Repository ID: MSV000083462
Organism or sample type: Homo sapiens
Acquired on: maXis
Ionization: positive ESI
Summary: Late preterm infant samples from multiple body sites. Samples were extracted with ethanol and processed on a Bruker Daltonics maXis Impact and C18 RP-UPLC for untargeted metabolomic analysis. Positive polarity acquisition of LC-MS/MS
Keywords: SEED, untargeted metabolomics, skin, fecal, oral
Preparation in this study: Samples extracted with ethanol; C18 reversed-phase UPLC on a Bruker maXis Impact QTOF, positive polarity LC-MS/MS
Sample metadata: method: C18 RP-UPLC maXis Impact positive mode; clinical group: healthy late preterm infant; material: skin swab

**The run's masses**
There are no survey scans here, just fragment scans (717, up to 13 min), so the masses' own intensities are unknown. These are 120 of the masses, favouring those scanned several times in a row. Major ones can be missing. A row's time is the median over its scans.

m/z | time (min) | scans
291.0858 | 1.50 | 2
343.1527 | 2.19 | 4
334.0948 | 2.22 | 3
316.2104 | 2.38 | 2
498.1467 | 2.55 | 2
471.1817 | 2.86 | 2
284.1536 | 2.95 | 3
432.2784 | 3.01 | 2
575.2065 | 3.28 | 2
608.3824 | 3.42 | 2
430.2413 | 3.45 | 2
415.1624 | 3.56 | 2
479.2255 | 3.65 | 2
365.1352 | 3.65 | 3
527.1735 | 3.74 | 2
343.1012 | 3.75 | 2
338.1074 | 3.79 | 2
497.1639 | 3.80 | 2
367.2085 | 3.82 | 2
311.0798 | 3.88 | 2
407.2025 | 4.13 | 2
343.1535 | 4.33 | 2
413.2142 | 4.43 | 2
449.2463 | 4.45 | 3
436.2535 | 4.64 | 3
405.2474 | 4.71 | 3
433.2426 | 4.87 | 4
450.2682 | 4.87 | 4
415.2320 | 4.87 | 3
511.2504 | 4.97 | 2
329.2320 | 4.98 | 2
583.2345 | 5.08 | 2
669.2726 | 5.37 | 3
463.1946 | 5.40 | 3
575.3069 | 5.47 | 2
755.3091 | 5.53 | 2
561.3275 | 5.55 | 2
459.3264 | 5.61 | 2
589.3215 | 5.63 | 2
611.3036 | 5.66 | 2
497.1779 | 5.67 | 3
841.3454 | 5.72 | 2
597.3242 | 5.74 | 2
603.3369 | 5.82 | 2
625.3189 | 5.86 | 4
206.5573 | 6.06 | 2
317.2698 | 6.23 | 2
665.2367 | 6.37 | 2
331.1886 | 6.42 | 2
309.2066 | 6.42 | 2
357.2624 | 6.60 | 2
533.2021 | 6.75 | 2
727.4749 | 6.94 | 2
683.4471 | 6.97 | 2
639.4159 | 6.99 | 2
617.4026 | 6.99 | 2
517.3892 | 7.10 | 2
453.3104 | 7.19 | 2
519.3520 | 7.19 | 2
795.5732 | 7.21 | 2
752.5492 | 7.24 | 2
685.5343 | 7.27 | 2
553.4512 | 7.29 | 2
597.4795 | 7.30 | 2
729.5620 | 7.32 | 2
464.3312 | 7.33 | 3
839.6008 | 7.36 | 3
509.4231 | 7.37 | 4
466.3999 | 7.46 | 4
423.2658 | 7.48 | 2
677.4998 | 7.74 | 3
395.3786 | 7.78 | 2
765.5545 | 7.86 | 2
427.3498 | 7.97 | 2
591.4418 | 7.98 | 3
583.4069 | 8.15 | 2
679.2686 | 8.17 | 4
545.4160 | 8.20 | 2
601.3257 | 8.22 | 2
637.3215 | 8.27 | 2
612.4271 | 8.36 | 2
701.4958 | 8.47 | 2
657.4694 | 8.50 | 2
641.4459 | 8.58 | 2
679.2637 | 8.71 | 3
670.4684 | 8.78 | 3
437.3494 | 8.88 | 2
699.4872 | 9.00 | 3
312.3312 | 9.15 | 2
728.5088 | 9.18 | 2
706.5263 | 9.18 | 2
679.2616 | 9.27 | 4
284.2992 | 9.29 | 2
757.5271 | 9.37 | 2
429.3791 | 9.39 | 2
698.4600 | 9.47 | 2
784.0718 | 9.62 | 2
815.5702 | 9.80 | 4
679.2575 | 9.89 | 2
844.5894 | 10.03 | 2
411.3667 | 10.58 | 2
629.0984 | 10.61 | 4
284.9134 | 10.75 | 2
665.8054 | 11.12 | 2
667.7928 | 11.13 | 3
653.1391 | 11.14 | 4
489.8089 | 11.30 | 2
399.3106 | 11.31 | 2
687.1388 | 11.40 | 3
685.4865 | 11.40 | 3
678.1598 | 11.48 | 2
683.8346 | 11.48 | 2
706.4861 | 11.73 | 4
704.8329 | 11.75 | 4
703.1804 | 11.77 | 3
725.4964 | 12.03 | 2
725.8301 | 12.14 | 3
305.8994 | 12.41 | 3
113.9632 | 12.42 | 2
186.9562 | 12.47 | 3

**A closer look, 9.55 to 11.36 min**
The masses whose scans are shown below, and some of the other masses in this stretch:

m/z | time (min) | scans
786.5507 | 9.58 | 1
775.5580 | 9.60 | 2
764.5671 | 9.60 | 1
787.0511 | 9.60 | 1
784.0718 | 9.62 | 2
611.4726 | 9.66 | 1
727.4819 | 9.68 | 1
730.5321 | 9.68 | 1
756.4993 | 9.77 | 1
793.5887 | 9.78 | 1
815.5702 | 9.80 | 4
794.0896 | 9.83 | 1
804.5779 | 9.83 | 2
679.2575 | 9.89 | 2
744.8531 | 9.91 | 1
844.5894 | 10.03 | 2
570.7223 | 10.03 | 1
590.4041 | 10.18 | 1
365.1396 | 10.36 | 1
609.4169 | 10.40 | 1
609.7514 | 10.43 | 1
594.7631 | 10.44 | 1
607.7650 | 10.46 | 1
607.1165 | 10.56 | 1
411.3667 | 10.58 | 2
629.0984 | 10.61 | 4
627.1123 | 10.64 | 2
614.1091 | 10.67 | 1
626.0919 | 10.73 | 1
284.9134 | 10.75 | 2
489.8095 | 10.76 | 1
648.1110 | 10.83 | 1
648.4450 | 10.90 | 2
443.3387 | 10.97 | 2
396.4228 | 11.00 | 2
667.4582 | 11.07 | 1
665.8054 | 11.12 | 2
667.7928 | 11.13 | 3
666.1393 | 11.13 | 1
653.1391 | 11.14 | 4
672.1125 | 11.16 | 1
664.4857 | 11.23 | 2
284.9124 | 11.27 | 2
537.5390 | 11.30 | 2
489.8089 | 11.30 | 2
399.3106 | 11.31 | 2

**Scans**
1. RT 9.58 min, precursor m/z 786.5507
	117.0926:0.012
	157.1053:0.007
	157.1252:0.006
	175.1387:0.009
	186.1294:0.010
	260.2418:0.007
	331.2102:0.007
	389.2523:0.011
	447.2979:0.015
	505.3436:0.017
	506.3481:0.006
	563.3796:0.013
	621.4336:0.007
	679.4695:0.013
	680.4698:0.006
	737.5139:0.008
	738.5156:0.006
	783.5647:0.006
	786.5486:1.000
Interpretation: A weak lead: PC O-36:6, C44H78NO7P, [M+Na]+. This ion alone may not settle the call.
Peak assignments:
  m/z 786.5486 C44H78NNaO7P+ (precursor)
  m/z 738.5156 C43H74NNaO5P+
  m/z 186.1294 C13H16N+
  m/z 117.0926 C6H13O2+

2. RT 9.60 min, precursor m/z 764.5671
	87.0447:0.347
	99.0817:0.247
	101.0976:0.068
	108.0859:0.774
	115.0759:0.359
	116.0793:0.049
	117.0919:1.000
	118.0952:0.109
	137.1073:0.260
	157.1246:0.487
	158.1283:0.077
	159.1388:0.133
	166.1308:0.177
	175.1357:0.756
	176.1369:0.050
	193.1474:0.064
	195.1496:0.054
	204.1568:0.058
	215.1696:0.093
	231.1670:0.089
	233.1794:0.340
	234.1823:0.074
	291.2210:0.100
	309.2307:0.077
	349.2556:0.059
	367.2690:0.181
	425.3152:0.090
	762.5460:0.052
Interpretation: Appears at about the same time as scan 1, and together they fit one molecule, C44H78NO7P, as [M+Na]+ there and [M+H]+ here. A weak lead: PC O-36:6, C44H78NO7P, [M+H]+. A better scan would help confirm this.
Peak assignments:
  m/z 159.1388 C9H19O2+
  m/z 117.0919 C6H13O2+
  m/z 115.0759 C6H11O2+
  m/z 101.0976 C6H13O+
  m/z 99.0817 C6H11O+
  m/z 87.0447 C4H7O2+

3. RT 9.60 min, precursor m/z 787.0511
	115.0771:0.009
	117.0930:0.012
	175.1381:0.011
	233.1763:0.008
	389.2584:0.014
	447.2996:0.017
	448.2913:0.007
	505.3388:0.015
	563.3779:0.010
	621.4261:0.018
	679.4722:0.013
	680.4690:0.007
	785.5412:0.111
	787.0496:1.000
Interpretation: Small ions: 117.0930 C6H13O2+, 115.0771 C6H11O2+.

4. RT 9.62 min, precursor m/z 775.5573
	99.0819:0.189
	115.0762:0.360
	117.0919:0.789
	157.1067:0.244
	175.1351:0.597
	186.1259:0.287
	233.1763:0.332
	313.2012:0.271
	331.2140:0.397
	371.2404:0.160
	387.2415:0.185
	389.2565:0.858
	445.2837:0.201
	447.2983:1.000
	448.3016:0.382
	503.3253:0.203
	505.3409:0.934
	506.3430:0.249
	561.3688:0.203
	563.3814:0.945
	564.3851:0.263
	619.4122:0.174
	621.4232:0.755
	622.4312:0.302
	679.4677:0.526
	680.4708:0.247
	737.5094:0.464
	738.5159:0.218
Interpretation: No annotation.

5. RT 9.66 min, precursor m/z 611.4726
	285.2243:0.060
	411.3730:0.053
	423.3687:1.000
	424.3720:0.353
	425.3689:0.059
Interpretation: Best ion formula, uncertain: C39H63O5+. A better scan would help confirm this. Some main peaks are unassigned, so the spectrum may be mixed.

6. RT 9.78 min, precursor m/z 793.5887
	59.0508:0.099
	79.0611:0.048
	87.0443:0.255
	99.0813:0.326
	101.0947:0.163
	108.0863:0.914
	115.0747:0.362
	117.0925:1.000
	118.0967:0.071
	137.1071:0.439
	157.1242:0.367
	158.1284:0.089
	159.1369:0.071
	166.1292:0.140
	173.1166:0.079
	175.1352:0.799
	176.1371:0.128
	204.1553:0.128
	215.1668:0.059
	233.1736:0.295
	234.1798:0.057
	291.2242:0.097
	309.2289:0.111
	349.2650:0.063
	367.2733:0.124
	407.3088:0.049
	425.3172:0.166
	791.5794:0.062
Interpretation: Small ions: 157.1242 C9H17O2+, 87.0443 C4H7O2+, 59.0508 C3H7O+.

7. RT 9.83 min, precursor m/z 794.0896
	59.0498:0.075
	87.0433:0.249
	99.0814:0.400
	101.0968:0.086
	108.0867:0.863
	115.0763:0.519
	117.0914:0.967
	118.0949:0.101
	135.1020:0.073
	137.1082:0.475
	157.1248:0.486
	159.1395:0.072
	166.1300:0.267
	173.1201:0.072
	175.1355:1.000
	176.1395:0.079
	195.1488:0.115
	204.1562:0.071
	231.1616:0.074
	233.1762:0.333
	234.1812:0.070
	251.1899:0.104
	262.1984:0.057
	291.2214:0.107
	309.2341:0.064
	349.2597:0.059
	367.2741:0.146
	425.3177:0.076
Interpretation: Small ions: 137.1082 C8H13N2+, 87.0433 C4H7O2+, 59.0498 C3H7O+.

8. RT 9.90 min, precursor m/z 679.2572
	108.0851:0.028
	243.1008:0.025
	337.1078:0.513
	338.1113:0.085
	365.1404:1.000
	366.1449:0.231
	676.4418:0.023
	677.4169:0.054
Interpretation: Formula candidates: C33H43O15+, score 0.24; C31H44NaO15+, score 0.08.

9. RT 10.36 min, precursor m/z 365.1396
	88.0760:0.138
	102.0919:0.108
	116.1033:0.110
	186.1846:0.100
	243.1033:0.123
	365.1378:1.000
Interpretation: Best ion formula, uncertain: C20H22NaO5+. A better scan would help confirm this.

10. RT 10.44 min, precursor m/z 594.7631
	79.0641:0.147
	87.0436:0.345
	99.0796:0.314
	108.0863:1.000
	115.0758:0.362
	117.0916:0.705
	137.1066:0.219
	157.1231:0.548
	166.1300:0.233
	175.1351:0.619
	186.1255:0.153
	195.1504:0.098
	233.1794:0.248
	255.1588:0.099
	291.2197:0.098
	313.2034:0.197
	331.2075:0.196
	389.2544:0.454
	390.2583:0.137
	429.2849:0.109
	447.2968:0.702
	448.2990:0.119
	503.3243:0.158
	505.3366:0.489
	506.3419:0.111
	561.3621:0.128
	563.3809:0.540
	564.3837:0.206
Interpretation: Small ions: 87.0436 C4H7O2+.

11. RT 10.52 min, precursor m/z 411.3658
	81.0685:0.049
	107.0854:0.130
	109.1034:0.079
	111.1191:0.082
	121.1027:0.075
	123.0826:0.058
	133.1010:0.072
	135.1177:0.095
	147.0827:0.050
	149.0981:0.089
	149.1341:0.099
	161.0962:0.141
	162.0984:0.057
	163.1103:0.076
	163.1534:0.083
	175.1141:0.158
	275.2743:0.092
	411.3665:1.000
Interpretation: Likely formula C29H46O ([M+H]+, ion C29H47O+). Likely class: Steroids and steroid derivatives. A better scan would help confirm this.
Possible structures for C29H46O [M+H]+ (probability):
  Stigmasta-4,6-dien-3-one, CCC(CCC(C)C1CCC2C3C=CC4=CC(=O)CCC4(C)C3CCC12C)C(C)C (0.35)
  Stigmasta-3,5-dien-7-one, CCC(CCC(C)C1CCC2C3C(=O)C=C4C=CCCC4(C)C3CCC12C)C(C)C (0.06)
  other (0.59)
Peak assignments:
  m/z 411.3665 C29H47O+ (precursor)
  m/z 275.2743 C20H35+
  m/z 175.1141 C12H15O+
  m/z 163.1103 C11H15O+
  m/z 161.0962 C11H13O+
  m/z 149.1341 C11H17+
  m/z 149.0981 C10H13O+
  m/z 135.1177 C10H15+
  m/z 133.1010 C10H13+
  m/z 123.0826 C8H11O+
  m/z 121.1027 C9H13+
  m/z 107.0854 C8H11+
  m/z 81.0685 C6H9+

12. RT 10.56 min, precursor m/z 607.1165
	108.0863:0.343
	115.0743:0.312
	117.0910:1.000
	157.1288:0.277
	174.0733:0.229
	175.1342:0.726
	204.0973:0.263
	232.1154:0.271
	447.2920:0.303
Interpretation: No annotation.

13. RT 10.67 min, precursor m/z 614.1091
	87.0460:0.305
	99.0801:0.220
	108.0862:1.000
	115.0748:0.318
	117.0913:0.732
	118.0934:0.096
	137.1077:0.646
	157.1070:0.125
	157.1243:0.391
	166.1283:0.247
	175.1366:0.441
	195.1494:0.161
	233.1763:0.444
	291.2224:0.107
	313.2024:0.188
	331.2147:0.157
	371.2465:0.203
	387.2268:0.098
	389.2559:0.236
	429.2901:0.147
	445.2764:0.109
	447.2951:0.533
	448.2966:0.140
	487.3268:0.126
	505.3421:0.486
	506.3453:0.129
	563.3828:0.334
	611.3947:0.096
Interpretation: Small ions: 157.1243 C9H17O2+, 87.0460 C4H7O2+.

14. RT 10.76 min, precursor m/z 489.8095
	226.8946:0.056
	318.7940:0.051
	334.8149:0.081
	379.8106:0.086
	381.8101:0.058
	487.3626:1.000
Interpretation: Reads as inorganic or metal-containing ion.

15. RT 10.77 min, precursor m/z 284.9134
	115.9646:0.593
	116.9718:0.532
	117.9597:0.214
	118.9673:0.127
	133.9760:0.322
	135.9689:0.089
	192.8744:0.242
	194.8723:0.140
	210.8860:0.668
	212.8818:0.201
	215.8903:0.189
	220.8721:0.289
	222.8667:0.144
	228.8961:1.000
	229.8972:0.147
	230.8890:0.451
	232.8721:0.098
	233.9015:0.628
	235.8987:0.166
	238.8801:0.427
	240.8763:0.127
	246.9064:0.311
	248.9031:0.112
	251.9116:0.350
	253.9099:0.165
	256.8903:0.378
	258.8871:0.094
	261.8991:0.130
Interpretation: Reads as inorganic or metal-containing ion.

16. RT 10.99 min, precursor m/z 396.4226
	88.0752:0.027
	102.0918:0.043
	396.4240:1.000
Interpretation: Likely formula C26H53NO ([M+H]+, ion C26H54NO+). A better scan would help confirm this.
Peak assignments:
  m/z 396.4240 C26H54NO+ (precursor)
  m/z 102.0918 C5H12NO+
  m/z 88.0752 C4H10NO+

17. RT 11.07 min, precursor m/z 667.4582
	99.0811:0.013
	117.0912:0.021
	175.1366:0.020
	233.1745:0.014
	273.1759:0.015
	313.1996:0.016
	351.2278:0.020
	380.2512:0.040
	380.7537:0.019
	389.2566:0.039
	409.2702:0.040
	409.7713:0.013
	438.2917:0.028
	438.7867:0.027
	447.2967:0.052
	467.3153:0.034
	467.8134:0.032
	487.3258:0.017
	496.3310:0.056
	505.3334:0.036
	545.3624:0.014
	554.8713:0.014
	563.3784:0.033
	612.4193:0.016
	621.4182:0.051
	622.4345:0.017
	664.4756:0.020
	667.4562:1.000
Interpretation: Precursor loses CH3NO to 622.4345, C2H6O to 621.4182.

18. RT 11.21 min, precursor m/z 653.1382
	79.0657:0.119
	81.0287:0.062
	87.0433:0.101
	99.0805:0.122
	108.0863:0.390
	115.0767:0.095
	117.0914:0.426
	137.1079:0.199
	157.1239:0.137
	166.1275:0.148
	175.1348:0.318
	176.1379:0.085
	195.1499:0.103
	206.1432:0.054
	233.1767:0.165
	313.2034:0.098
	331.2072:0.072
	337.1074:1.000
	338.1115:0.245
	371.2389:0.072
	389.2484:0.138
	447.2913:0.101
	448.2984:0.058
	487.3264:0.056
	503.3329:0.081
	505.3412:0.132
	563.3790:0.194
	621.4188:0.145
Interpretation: Small ions: 87.0433 C4H7O2+.

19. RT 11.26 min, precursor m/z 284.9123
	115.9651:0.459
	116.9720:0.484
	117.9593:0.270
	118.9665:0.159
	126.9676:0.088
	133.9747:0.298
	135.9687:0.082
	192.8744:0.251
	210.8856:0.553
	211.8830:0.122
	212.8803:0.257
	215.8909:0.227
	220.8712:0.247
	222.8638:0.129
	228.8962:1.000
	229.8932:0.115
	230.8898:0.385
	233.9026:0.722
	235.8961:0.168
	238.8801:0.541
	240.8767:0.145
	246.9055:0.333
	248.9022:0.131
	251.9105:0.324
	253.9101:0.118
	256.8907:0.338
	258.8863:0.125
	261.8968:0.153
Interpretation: Reads as inorganic or metal-containing ion.

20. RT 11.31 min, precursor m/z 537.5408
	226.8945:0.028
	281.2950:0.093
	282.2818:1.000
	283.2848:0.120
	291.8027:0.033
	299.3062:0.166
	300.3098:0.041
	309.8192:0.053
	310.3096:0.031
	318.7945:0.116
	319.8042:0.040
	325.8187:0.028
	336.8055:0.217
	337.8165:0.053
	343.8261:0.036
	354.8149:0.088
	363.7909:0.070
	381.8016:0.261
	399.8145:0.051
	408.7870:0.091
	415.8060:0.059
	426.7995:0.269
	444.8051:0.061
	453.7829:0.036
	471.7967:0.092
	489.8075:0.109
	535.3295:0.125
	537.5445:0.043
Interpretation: Tentatively N-[2-(hexadecanoylamino)ethyl]hexadecanamide, CCCCCCCCCCCCCCCC(=O)NCCNC(=O)CCCCCCCCCCCCCCC or a related isomer (C34H68N2O2, [M+H]+).

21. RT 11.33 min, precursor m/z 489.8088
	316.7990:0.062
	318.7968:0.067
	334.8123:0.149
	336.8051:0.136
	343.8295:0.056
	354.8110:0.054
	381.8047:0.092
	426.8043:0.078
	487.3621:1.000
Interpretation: Reads as inorganic or metal-containing ion.

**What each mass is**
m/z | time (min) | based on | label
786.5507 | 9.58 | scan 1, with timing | probably [M+Na]+ of the molecule that gives 764.5671 (tentatively PC O-36:6)
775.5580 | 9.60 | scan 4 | unassigned
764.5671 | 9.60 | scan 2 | tentatively PC O-36:6, C44H78NO7P [M+H]+
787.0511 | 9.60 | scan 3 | unassigned
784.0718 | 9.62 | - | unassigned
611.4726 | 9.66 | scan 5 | tentatively C39H63O5+ (the spectrum may be mixed)
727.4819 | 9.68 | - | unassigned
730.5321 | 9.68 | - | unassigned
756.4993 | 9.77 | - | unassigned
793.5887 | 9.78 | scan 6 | unassigned
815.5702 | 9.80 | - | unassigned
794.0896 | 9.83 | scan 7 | unassigned
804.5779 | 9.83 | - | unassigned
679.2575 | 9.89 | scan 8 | unassigned
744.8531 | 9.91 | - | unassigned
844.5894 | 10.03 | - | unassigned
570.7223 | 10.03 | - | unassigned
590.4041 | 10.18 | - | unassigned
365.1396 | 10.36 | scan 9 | tentatively C20H22NaO5+
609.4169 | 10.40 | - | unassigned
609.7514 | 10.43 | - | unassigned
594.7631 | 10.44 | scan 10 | unassigned
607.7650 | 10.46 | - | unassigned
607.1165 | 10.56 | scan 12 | unassigned
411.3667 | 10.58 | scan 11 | probably C29H46O [M+H]+
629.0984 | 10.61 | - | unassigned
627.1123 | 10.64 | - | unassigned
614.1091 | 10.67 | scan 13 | unassigned
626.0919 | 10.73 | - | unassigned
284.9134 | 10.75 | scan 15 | probably an inorganic or metal-containing ion
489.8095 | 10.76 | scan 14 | probably an inorganic or metal-containing ion
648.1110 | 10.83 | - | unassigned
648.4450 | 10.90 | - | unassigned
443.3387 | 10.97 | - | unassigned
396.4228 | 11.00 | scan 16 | probably C26H53NO [M+H]+
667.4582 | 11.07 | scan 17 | unassigned
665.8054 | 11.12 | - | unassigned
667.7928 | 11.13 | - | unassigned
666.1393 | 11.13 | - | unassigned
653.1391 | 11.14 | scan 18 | unassigned
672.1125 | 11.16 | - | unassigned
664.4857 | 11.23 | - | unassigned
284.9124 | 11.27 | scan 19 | probably an inorganic or metal-containing ion
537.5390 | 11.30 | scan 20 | tentatively N-[2-(hexadecanoylamino)ethyl]hexadecanamide or an isomer, C34H68N2O2 [M+H]+, usually a lab contaminant
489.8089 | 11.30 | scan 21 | probably an inorganic or metal-containing ion
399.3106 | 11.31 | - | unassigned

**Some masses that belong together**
- At 9.60 min, 2 masses probably come from one molecule, tentatively PC O-36:6 (C44H78NO7P): 764.5671 [M+H]+ and 786.5507 [M+Na]+.